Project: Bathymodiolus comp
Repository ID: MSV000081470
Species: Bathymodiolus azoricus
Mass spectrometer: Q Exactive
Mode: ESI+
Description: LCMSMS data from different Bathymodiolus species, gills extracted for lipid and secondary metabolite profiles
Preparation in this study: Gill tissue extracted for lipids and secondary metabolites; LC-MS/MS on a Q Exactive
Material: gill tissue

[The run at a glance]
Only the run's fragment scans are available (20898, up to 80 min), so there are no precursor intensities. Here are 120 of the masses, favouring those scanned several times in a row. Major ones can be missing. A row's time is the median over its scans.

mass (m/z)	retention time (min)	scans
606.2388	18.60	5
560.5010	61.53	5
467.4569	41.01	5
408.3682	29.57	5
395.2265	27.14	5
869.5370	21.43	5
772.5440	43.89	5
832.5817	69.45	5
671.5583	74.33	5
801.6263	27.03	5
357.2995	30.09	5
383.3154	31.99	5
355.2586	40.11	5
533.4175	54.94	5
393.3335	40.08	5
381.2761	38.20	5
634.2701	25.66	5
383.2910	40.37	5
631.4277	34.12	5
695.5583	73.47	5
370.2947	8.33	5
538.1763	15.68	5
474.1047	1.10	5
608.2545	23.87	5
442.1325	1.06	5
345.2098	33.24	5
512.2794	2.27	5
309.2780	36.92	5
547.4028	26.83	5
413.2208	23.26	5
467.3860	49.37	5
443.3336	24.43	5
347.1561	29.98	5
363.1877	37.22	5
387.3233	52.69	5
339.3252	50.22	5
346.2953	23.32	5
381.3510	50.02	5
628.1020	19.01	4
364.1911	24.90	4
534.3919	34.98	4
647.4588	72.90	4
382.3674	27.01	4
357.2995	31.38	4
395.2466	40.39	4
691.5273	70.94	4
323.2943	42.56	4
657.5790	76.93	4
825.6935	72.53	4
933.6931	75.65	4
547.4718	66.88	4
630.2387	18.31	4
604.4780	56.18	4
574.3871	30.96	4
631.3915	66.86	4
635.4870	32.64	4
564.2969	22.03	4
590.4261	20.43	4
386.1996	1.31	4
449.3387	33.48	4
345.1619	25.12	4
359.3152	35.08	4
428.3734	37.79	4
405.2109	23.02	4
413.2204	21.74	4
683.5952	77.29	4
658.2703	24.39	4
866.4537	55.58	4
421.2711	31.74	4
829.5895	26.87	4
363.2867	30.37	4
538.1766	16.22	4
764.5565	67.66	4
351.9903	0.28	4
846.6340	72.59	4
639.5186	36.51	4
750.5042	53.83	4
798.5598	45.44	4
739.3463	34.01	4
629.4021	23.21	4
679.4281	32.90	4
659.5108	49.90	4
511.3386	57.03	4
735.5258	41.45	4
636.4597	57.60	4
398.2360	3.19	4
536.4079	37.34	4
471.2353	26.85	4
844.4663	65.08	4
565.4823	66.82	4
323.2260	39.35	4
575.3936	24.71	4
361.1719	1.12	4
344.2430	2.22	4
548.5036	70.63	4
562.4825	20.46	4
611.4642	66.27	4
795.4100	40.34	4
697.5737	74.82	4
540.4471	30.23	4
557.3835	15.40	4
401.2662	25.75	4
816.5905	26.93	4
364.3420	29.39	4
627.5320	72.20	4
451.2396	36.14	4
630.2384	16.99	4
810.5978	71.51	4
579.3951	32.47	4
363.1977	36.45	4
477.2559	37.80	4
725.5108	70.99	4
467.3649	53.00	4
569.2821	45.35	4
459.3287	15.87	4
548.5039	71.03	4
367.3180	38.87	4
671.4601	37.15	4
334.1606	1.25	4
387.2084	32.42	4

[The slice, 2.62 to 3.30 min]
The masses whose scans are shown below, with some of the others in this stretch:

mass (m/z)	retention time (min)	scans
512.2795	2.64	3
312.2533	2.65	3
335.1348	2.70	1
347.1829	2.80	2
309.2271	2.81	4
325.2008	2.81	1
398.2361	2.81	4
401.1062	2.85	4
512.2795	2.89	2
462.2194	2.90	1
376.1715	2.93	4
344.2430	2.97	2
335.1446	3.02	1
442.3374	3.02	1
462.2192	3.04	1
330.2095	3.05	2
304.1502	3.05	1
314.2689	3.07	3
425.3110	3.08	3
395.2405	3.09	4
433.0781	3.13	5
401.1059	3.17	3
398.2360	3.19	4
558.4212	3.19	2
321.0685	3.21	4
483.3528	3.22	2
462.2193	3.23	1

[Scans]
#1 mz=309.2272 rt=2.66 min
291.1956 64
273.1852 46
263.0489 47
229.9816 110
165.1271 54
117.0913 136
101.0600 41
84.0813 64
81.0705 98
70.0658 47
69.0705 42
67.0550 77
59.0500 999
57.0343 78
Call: Ion C15H33O6+, likely [M+H]+ of C15H32O6; structure open.
Peak formulas, by exact mass:
57.0343 C3H5O+
59.0500 C3H7O+
67.0550 C5H7+
69.0705 C5H9+
81.0705 C6H9+
101.0600 C5H9O2+
117.0913 C6H13O2+
165.1271 C11H17O+
Ranked candidates for C15H32O6 [M+H]+:
PPG (5), CC(O)COC(C)COC(C)COC(C)COC(C)CO, p=41%
2-[2-(2-hydroxypropoxy)propoxy]-7-methyloctane-1,5,7-triol, CC(O)COC(C)COC(CO)CCC(O)CC(C)(C)O, p=4%
CC(O)COC(C)COCC(C)OCC(C)OCC(C)O, p=4%
other, p=51%

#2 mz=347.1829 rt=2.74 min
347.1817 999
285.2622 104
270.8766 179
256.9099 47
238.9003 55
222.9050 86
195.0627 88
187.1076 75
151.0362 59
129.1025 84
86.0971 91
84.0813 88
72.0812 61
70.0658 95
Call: Low-mass fragments fit 129.1025 C6H13N2O+, 86.0971 C5H12N+, 84.0813 C5H10N+, 72.0812 C4H10N+, 70.0658 C4H8N+. Commonly read as 84.0813 (lysine or pipecolate immonium), 70.0658 (proline immonium), though other structures fit. No formula scored well. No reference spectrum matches.

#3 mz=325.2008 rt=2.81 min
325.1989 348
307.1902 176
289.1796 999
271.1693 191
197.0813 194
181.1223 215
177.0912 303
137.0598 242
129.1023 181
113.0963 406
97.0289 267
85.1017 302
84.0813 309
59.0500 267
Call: Neutral losses: H2O to 307.1902, 2 H2O to 289.1796, 3 H2O to 271.1693. Low-mass fragments fit 129.1023 C6H13N2O+, 113.0963 C7H13O+, 97.0289 C5H5O2+, 85.1017 C6H13+, 84.0813 C5H10N+. Commonly read as 84.0813 (lysine or pipecolate immonium), though other structures fit. No formula scored well. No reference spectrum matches.

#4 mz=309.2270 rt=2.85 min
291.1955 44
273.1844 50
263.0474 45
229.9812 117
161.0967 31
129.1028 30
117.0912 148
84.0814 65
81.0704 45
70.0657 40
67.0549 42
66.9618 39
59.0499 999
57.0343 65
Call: Ion C15H33O6+, likely [M+H]+ of C15H32O6; structure open.
Peak formulas, by exact mass:
57.0343 C3H5O+
59.0499 C3H7O+
67.0549 C5H7+
81.0704 C6H9+
117.0912 C6H13O2+
Ranked candidates for C15H32O6 [M+H]+:
PPG (5), CC(O)COC(C)COC(C)COC(C)COC(C)CO, p=28%
CC(O)COCC(C)OC(C)COCC(C)OC(C)CO, p=8%
CC(O)COC(C)COCC(C)OCC(C)OCC(C)O, p=4%
OCCCOCCCOCCCOCCCOCCCO, p=3%
other, p=57%

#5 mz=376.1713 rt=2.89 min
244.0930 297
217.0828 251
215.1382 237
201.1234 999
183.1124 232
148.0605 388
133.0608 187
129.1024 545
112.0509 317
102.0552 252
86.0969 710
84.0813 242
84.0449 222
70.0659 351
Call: Ion C15H26N3O8+, likely [M+H]+ of C15H25N3O8; structure open.
Peak formulas, by exact mass:
70.0659 C4H8N+
84.0449 C4H6NO+
84.0813 C5H10N+
86.0969 C5H12N+
102.0552 C4H8NO2+
112.0509 C4H6N3O+
129.1024 C6H13N2O+
133.0608 C4H9N2O3+
148.0605 C5H10NO4+
183.1124 C9H15N2O2+
201.1234 C9H17N2O3+
217.0828 C8H13N2O5+
244.0930 C9H14N3O5+

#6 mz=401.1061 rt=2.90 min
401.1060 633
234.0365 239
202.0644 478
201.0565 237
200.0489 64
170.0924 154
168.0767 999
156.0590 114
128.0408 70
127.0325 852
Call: Ion C14H21N6O4S2+, likely [M+H]+ of C14H20N6O4S2; structure open.
Peak formulas, by exact mass:
127.0325 C5H7N2S+
156.0590 C6H10N3S+
168.0767 C7H10N3O2+
170.0924 C7H12N3O2+
200.0489 C7H10N3O2S+
202.0644 C7H12N3O2S+
234.0365 C7H12N3O2S2+
401.1060 C14H21N6O4S2+ precursor
Ranked candidates for C14H20N6O4S2 [M+H]+:
ovothiol A disulfide, Cn1cnc(SSc2ncn(C)c2CC(N)C(=O)O)c1CC(N)C(=O)O, p=44%
Cn1cnc(CC(N)C(=O)O)c1SSc1c(CC(N)C(=O)O)ncn1C, p=14%
other, p=42%

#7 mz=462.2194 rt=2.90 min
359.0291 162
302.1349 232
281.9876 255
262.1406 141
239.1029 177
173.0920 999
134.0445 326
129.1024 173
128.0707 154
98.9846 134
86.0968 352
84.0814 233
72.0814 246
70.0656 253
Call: Ion C18H32N5O9+, likely [M+H]+ of C18H31N5O9; structure open.
Peak formulas, by exact mass:
70.0656 C4H8N+
72.0814 C4H10N+
84.0814 C5H10N+
86.0968 C5H12N+
128.0707 C6H10NO2+
129.1024 C6H13N2O+
134.0445 C4H8NO4+
173.0920 C7H13N2O3+
239.1029 C11H15N2O4+
262.1406 C10H20N3O5+
302.1349 C12H20N3O6+
Ranked candidates for C18H31N5O9 [M+H]+:
Ala-gamma-Glu-meso-Dap-Ala, CC(N)C(=O)NC(CCC(=O)NC(CCCC(N)C(=O)O)C(=O)NC(C)C(=O)O)C(=O)O, p=49%
other, p=51%

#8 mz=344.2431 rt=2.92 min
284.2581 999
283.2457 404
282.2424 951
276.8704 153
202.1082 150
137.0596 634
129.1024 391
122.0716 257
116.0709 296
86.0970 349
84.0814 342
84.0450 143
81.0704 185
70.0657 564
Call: Ion C18H34NO5+, likely [M+H]+ of C18H33NO5; structure open.
Peak formulas, by exact mass:
70.0657 C4H8N+
81.0704 C6H9+
84.0450 C4H6NO+
84.0814 C5H10N+
86.0970 C5H12N+
116.0709 C5H10NO2+
137.0596 C8H9O2+
202.1082 C9H16NO4+
282.2424 C17H32NO2+ (loss of CH2O3)
Ranked candidates for C18H33NO5 [M+H]+:
N-Myristoyl Aspartic acid, CCCCCCCCCCCCCC(=O)NC(CC(=O)O)C(=O)O, p=21%
2-[carboxymethyl(tetradecanoyl)amino]acetic acid, CCCCCCCCCCCCCC(=O)N(CC(=O)O)CC(=O)O, p=6%
other, p=73%

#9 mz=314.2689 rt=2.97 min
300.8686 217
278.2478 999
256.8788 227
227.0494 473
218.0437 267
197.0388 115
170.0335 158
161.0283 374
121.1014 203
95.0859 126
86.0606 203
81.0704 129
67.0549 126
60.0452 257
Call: Ion C18H36NO3+, likely [M+H]+ of C18H35NO3; structure open.
Peak formulas, by exact mass:
60.0452 C2H6NO+
67.0549 C5H7+
81.0704 C6H9+
86.0606 C4H8NO+
95.0859 C7H11+
121.1014 C9H13+
278.2478 C18H32NO+ (loss of 2 H2O)

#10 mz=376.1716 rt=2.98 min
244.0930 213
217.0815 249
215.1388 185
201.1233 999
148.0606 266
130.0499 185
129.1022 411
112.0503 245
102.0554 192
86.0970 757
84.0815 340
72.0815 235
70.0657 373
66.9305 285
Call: Ion C15H26N3O8+, likely [M+H]+ of C15H25N3O8; structure open.
Peak formulas, by exact mass:
70.0657 C4H8N+
72.0815 C4H10N+
84.0815 C5H10N+
86.0970 C5H12N+
102.0554 C4H8NO2+
112.0503 C4H6N3O+
129.1022 C6H13N2O+
130.0499 C5H8NO3+
148.0606 C5H10NO4+
201.1233 C9H17N2O3+
215.1388 C10H19N2O3+
217.0815 C8H13N2O5+
244.0930 C9H14N3O5+

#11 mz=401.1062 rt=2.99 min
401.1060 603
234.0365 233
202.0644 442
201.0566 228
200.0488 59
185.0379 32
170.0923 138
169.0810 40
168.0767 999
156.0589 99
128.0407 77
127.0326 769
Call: Ion C14H21N6O4S2+, likely [M+H]+ of C14H20N6O4S2; structure open.
Peak formulas, by exact mass:
127.0326 C5H7N2S+
156.0589 C6H10N3S+
168.0767 C7H10N3O2+
170.0923 C7H12N3O2+
200.0488 C7H10N3O2S+
202.0644 C7H12N3O2S+
234.0365 C7H12N3O2S2+
401.1060 C14H21N6O4S2+ precursor
Ranked candidates for C14H20N6O4S2 [M+H]+:
ovothiol A disulfide, Cn1cnc(SSc2ncn(C)c2CC(N)C(=O)O)c1CC(N)C(=O)O, p=44%
Cn1cnc(CC(N)C(=O)O)c1SSc1c(CC(N)C(=O)O)ncn1C, p=14%
other, p=42%

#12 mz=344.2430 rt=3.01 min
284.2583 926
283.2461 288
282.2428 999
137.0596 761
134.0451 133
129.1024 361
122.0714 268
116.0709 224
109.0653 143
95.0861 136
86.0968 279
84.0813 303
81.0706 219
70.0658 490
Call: Tentatively N-Myristoyl Aspartic acid, CCCCCCCCCCCCCC(=O)NC(CC(=O)O)C(=O)O or a related isomer (C18H33NO5, [M+H]+).
Peak formulas, by exact mass:
70.0658 C4H8N+
81.0706 C6H9+
84.0813 C5H10N+
86.0968 C5H12N+
95.0861 C7H11+
109.0653 C7H9O+
116.0709 C5H10NO2+
134.0451 C4H8NO4+
137.0596 C8H9O2+
282.2428 C17H32NO2+ (loss of CH2O3)
Ranked candidates for C18H33NO5 [M+H]+:
N-Myristoyl Aspartic acid, CCCCCCCCCCCCCC(=O)NC(CC(=O)O)C(=O)O, p=18%
2-[carboxymethyl(tetradecanoyl)amino]acetic acid, CCCCCCCCCCCCCC(=O)N(CC(=O)O)CC(=O)O, p=6%
other, p=76%

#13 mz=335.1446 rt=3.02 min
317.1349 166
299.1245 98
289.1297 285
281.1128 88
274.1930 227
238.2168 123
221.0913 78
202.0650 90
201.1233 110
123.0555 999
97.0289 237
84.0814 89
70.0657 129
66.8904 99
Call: Ion formula probably C13H23N2O8+.
Peak formulas, by exact mass:
70.0657 C4H8N+
84.0814 C5H10N+
97.0289 C5H5O2+
123.0555 C6H7N2O+
201.1233 C9H17N2O3+
281.1128 C13H17N2O5+ (loss of 3 H2O)
299.1245 C13H19N2O6+ (loss of 2 H2O)
317.1349 C13H21N2O7+ (loss of H2O)
Ranked candidates for C13H22N2O8 [M+H]+:
5,7-Di-N-acetyl-legionaminic acid, CC(=O)NC(C(C)O)C1OC(O)(C(=O)O)CC(O)C1NC(C)=O, p=18%
5,7-diacetamido-4,6,8-trihydroxy-2-oxononanoic acid, CC(=O)NC(C(C)O)C(O)C(NC(C)=O)C(O)CC(=O)C(=O)O, p=6%
other, p=76%

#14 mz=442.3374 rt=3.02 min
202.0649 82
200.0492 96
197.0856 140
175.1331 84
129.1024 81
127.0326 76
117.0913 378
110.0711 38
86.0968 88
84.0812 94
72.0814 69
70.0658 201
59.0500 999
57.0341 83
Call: Ion formula C21H48NO8+; adduct and structure open. Class: Organooxygen compounds.
Peak formulas, by exact mass:
57.0341 C3H5O+
59.0500 C3H7O+
117.0913 C6H13O2+
175.1331 C9H19O3+

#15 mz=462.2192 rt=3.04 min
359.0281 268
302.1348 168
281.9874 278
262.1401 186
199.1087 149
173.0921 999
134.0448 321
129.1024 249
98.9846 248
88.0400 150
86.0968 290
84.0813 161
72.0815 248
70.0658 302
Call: Ion C18H32N5O9+, likely [M+H]+ of C18H31N5O9; structure open.
Peak formulas, by exact mass:
70.0658 C4H8N+
72.0815 C4H10N+
84.0813 C5H10N+
86.0968 C5H12N+
88.0400 C3H6NO2+
129.1024 C6H13N2O+
134.0448 C4H8NO4+
173.0921 C7H13N2O3+
199.1087 C9H15N2O3+
262.1401 C10H20N3O5+
302.1348 C12H20N3O6+
Ranked candidates for C18H31N5O9 [M+H]+:
Ala-gamma-Glu-meso-Dap-Ala, CC(N)C(=O)NC(CCC(=O)NC(CCCC(N)C(=O)O)C(=O)NC(C)C(=O)O)C(=O)O, p=49%
other, p=51%

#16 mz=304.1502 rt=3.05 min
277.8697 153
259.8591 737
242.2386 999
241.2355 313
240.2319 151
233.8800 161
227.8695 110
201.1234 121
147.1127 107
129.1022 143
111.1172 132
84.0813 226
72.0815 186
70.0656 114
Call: Ion C12H22N3O6+, likely [M+H]+ of C12H21N3O6; structure open. Some main peaks are unassigned, so the spectrum may be mixed.

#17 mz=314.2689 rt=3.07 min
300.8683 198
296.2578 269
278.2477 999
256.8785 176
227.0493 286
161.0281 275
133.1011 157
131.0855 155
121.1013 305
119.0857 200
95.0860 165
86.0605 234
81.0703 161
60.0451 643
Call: Ion C18H36NO3+, likely [M+H]+ of C18H35NO3; structure open.
Peak formulas, by exact mass:
60.0451 C2H6NO+
81.0703 C6H9+
86.0605 C4H8NO+
95.0860 C7H11+
119.0857 C9H11+
121.1013 C9H13+
131.0855 C10H11+
133.1011 C10H13+
278.2477 C18H32NO+ (loss of 2 H2O)

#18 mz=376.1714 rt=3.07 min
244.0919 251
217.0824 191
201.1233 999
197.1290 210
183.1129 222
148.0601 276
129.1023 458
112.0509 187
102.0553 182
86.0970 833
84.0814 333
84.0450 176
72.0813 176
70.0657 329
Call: Ion C15H26N3O8+, likely [M+H]+ of C15H25N3O8; structure open.
Peak formulas, by exact mass:
70.0657 C4H8N+
72.0813 C4H10N+
84.0450 C4H6NO+
84.0814 C5H10N+
86.0970 C5H12N+
102.0553 C4H8NO2+
112.0509 C4H6N3O+
129.1023 C6H13N2O+
148.0601 C5H10NO4+
183.1129 C9H15N2O2+
197.1290 C10H17N2O2+
201.1233 C9H17N2O3+
217.0824 C8H13N2O5+

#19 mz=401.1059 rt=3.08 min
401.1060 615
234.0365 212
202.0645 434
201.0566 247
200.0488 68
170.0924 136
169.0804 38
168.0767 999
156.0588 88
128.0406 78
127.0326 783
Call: Ion C14H21N6O4S2+, likely [M+H]+ of C14H20N6O4S2; structure open.
Peak formulas, by exact mass:
127.0326 C5H7N2S+
156.0588 C6H10N3S+
168.0767 C7H10N3O2+
170.0924 C7H12N3O2+
200.0488 C7H10N3O2S+
202.0645 C7H12N3O2S+
234.0365 C7H12N3O2S2+
401.1060 C14H21N6O4S2+ precursor
Ranked candidates for C14H20N6O4S2 [M+H]+:
ovothiol A disulfide, Cn1cnc(SSc2ncn(C)c2CC(N)C(=O)O)c1CC(N)C(=O)O, p=44%
Cn1cnc(CC(N)C(=O)O)c1SSc1c(CC(N)C(=O)O)ncn1C, p=14%
other, p=42%

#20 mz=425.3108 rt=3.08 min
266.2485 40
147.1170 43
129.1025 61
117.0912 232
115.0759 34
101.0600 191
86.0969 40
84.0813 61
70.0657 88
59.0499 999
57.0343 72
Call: Formula C21H44O8, ion [M+H]+. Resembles PPG (7) (CC(CO)OCC(C)OCC(C)OCC(C)OCC(C)OCC(C)OCC(C)O) but not peak for peak; possibly an isomer.
Peak formulas, by exact mass:
57.0343 C3H5O+
59.0499 C3H7O+
115.0759 C6H11O2+
117.0912 C6H13O2+

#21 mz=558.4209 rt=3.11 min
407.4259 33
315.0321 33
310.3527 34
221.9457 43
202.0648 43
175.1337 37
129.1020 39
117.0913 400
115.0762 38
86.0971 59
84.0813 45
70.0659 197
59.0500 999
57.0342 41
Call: [M+NH4]+ of C27H56O10: PPG (9), CC(O)COC(C)COC(C)COC(C)COC(C)COC(C)COC(C)COC(C)COC(C)CO, or an isomer much like it.
Peak formulas, by exact mass:
57.0342 C3H5O+
59.0500 C3H7O+
117.0913 C6H13O2+
Ranked candidates for C27H56O10 [M+NH4]+:
PPG (9), CC(O)COC(C)COC(C)COC(C)COC(C)COC(C)COC(C)COC(C)COC(C)CO, p=47%
other, p=53%

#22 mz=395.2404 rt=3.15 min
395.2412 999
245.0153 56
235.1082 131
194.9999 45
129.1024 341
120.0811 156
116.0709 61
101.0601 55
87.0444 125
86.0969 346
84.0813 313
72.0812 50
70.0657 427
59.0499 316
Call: Tentative formulas, best first: C18H31N6O4+ 0.70. Top candidate: [M+H]+ of C18H30N6O4. If C18H31N6O4+: fragment formulas: 235.1082 C12H15N2O3+, 129.1024 C6H13N2O+, 120.0811 C8H10N+, 116.0709 C5H10NO2+, 101.0601 C5H9O2+, 87.0444 C4H7O2+, 86.0969 C5H12N+, 84.0813 C5H10N+, 72.0812 C4H10N+, 70.0657 C4H8N+, 59.0499 C3H7O+. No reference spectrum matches.

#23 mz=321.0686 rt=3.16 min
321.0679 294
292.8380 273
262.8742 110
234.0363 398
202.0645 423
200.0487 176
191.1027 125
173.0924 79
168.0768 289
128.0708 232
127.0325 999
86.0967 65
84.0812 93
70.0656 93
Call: Ion C10H17N4O4S2+, likely [M+H]+ of C10H16N4O4S2; structure open.
Peak formulas, by exact mass:
70.0656 C4H8N+
84.0812 C5H10N+
86.0967 C5H12N+
127.0325 C5H7N2S+
128.0708 C6H10NO2+
168.0768 C7H10N3O2+
173.0924 C7H13N2O3+
191.1027 C7H15N2O4+
200.0487 C7H10N3O2S+
202.0645 C7H12N3O2S+
234.0363 C7H12N3O2S2+ (loss of C3H5NO2)
321.0679 C10H17N4O4S2+ precursor
Ranked candidates for C10H16N4O4S2 [M+H]+:
Cn1cnc(SSCC(N)C(=O)O)c1CC(N)C(=O)O (in silico), p=10%
other, p=90%

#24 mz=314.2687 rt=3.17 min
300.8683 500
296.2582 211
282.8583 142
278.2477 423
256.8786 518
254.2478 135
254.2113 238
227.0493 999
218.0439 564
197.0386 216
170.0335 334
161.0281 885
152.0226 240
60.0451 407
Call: Ion C18H36NO3+, likely [M+H]+ of C18H35NO3; structure open. Some main peaks are unassigned, so the spectrum may be mixed.

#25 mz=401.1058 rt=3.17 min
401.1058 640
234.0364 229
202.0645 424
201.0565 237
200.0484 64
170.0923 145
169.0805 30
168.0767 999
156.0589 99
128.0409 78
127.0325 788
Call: Ion C14H21N6O4S2+, likely [M+H]+ of C14H20N6O4S2; structure open.
Peak formulas, by exact mass:
127.0325 C5H7N2S+
156.0589 C6H10N3S+
168.0767 C7H10N3O2+
170.0923 C7H12N3O2+
200.0484 C7H10N3O2S+
202.0645 C7H12N3O2S+
234.0364 C7H12N3O2S2+
401.1058 C14H21N6O4S2+ precursor
Ranked candidates for C14H20N6O4S2 [M+H]+:
ovothiol A disulfide, Cn1cnc(SSc2ncn(C)c2CC(N)C(=O)O)c1CC(N)C(=O)O, p=44%
Cn1cnc(CC(N)C(=O)O)c1SSc1c(CC(N)C(=O)O)ncn1C, p=14%
other, p=42%

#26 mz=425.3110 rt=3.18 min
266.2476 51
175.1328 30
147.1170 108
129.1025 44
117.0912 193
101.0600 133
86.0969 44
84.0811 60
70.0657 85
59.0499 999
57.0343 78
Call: Tentative: PPG (7) (C21H44O8, [M+H]+), C(OC(C)COC(C)COC(C)COC(C)CO)C(C)OCC(C)OCC(C)O, or a close isomer.
Peak formulas, by exact mass:
57.0343 C3H5O+
59.0499 C3H7O+
117.0912 C6H13O2+
175.1328 C9H19O3+

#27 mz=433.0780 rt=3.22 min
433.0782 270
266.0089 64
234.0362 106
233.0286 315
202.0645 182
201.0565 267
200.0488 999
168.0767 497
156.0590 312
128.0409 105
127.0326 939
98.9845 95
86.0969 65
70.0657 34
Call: Ion C14H21N6O4S3+, likely [M+H]+ of C14H20N6O4S3; structure open.
Peak formulas, by exact mass:
86.0969 C5H12N+
127.0326 C5H7N2S+
156.0590 C6H10N3S+
168.0767 C7H10N3O2+
200.0488 C7H10N3O2S+
202.0645 C7H12N3O2S+
266.0089 C7H12N3O2S3+
433.0782 C14H21N6O4S3+ precursor
Ranked candidates for C14H20N6O4S3 [M+H]+:
Cn1cnc(SSSc2ncn(C)c2CC(N)C(=O)O)c1CC(N)C(=O)O (in silico), p=19%
other, p=81%

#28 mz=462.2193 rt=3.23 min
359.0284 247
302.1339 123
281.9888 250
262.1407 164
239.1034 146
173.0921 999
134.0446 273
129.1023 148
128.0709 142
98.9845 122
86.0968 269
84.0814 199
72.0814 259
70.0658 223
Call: Ion C18H32N5O9+, likely [M+H]+ of C18H31N5O9; structure open.
Peak formulas, by exact mass:
70.0658 C4H8N+
72.0814 C4H10N+
84.0814 C5H10N+
86.0968 C5H12N+
128.0709 C6H10NO2+
129.1023 C6H13N2O+
134.0446 C4H8NO4+
173.0921 C7H13N2O3+
239.1034 C11H15N2O4+
262.1407 C10H20N3O5+
Ranked candidates for C18H31N5O9 [M+H]+:
Ala-gamma-Glu-meso-Dap-Ala, CC(N)C(=O)NC(CCC(=O)NC(CCCC(N)C(=O)O)C(=O)NC(C)C(=O)O)C(=O)O, p=49%
other, p=51%

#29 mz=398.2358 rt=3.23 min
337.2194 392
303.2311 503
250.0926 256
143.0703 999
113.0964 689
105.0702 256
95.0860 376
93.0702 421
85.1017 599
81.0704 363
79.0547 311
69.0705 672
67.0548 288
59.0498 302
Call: Tentative formulas, best first: C21H36NO4S+ 0.71. Top candidate: [M+H]+ of C21H35NO4S. If C21H36NO4S+: fragments: 337.2194 C20H33O2S+, 143.0703 C7H11O3+, 113.0964 C7H13O+, 105.0702 C8H9+, 95.0860 C7H11+, 93.0702 C7H9+, 85.1017 C6H13+, 81.0704 C6H9+, 79.0547 C6H7+, 69.0705 C5H9+, 67.0548 C5H7+, 59.0498 C3H7O+. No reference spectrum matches.

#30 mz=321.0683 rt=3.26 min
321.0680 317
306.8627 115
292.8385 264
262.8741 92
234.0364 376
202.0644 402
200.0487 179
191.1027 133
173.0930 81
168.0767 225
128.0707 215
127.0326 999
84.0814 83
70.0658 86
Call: Ion C10H17N4O4S2+, likely [M+H]+ of C10H16N4O4S2; structure open.
Peak formulas, by exact mass:
70.0658 C4H8N+
84.0814 C5H10N+
127.0326 C5H7N2S+
128.0707 C6H10NO2+
168.0767 C7H10N3O2+
173.0930 C7H13N2O3+
191.1027 C7H15N2O4+
200.0487 C7H10N3O2S+
202.0644 C7H12N3O2S+
234.0364 C7H12N3O2S2+ (loss of C3H5NO2)
321.0680 C10H17N4O4S2+ precursor
Ranked candidates for C10H16N4O4S2 [M+H]+:
Cn1cnc(SSCC(N)C(=O)O)c1CC(N)C(=O)O (in silico), p=10%
other, p=90%

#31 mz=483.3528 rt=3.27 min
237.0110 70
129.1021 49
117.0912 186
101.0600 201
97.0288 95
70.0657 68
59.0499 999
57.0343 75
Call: [M+H]+ of C24H50O9; best candidate, uncertain: PPG (8), CC(O)COC(C)COC(C)COC(C)COC(C)COC(C)COC(C)COC(C)CO. Class: Organooxygen compounds.
Peak formulas, by exact mass:
57.0343 C3H5O+
59.0499 C3H7O+
97.0288 C5H5O2+
101.0600 C5H9O2+
117.0912 C6H13O2+
Ranked candidates for C24H50O9 [M+H]+:
PPG (8), CC(O)COC(C)COC(C)COC(C)COC(C)COC(C)COC(C)COC(C)CO, p=57%
other, p=43%

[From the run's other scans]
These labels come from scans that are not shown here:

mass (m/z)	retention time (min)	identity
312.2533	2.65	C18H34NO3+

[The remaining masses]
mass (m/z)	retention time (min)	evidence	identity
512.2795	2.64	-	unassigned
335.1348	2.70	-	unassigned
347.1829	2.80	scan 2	unassigned
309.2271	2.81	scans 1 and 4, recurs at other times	probably C15H32O6 [M+H]+ (perhaps background, or a peak's tail)
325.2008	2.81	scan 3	unassigned
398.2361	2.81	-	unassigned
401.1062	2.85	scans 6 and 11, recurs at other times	probably C14H20N6O4S2 [M+H]+ (perhaps background, or a peak's tail)
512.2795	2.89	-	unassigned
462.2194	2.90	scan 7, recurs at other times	probably C18H31N5O9 [M+H]+ (perhaps background, or a peak's tail)
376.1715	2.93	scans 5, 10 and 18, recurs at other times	probably C15H25N3O8 [M+H]+ (perhaps background, or a peak's tail)
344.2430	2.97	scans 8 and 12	tentatively N-Myristoyl Aspartic acid or an isomer, C18H33NO5 [M+H]+
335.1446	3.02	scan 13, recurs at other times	tentatively C13H23N2O8+ (perhaps background, or a peak's tail)
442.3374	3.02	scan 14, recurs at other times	C21H48NO8+ (perhaps background, or a peak's tail)
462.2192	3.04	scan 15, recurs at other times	probably C18H31N5O9 [M+H]+ (perhaps background, or a peak's tail)
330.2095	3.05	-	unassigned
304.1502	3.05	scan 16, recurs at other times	probably C12H21N3O6 [M+H]+ (the spectrum may be mixed) (perhaps background, or a peak's tail)
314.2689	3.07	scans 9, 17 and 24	probably C18H35NO3 [M+H]+
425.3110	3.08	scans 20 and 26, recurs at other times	tentatively PPG (7) or an isomer, C21H44O8 [M+H]+, usually a lab contaminant (perhaps background, or a peak's tail)
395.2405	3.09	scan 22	unassigned
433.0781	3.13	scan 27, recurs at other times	probably C14H20N6O4S3 [M+H]+ (perhaps background, or a peak's tail)
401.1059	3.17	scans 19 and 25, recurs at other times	probably C14H20N6O4S2 [M+H]+ (perhaps background, or a peak's tail)
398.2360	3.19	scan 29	unassigned
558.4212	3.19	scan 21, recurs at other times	PPG (9) or an isomer, C27H56O10 [M+NH4]+, usually a lab contaminant (perhaps background, or a peak's tail)
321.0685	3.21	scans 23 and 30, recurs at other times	probably C10H16N4O4S2 [M+H]+ (perhaps background, or a peak's tail)
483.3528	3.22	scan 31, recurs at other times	tentatively PPG (8), C24H50O9 [M+H]+, usually a lab contaminant (perhaps background, or a peak's tail)
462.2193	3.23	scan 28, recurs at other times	probably C18H31N5O9 [M+H]+ (perhaps background, or a peak's tail)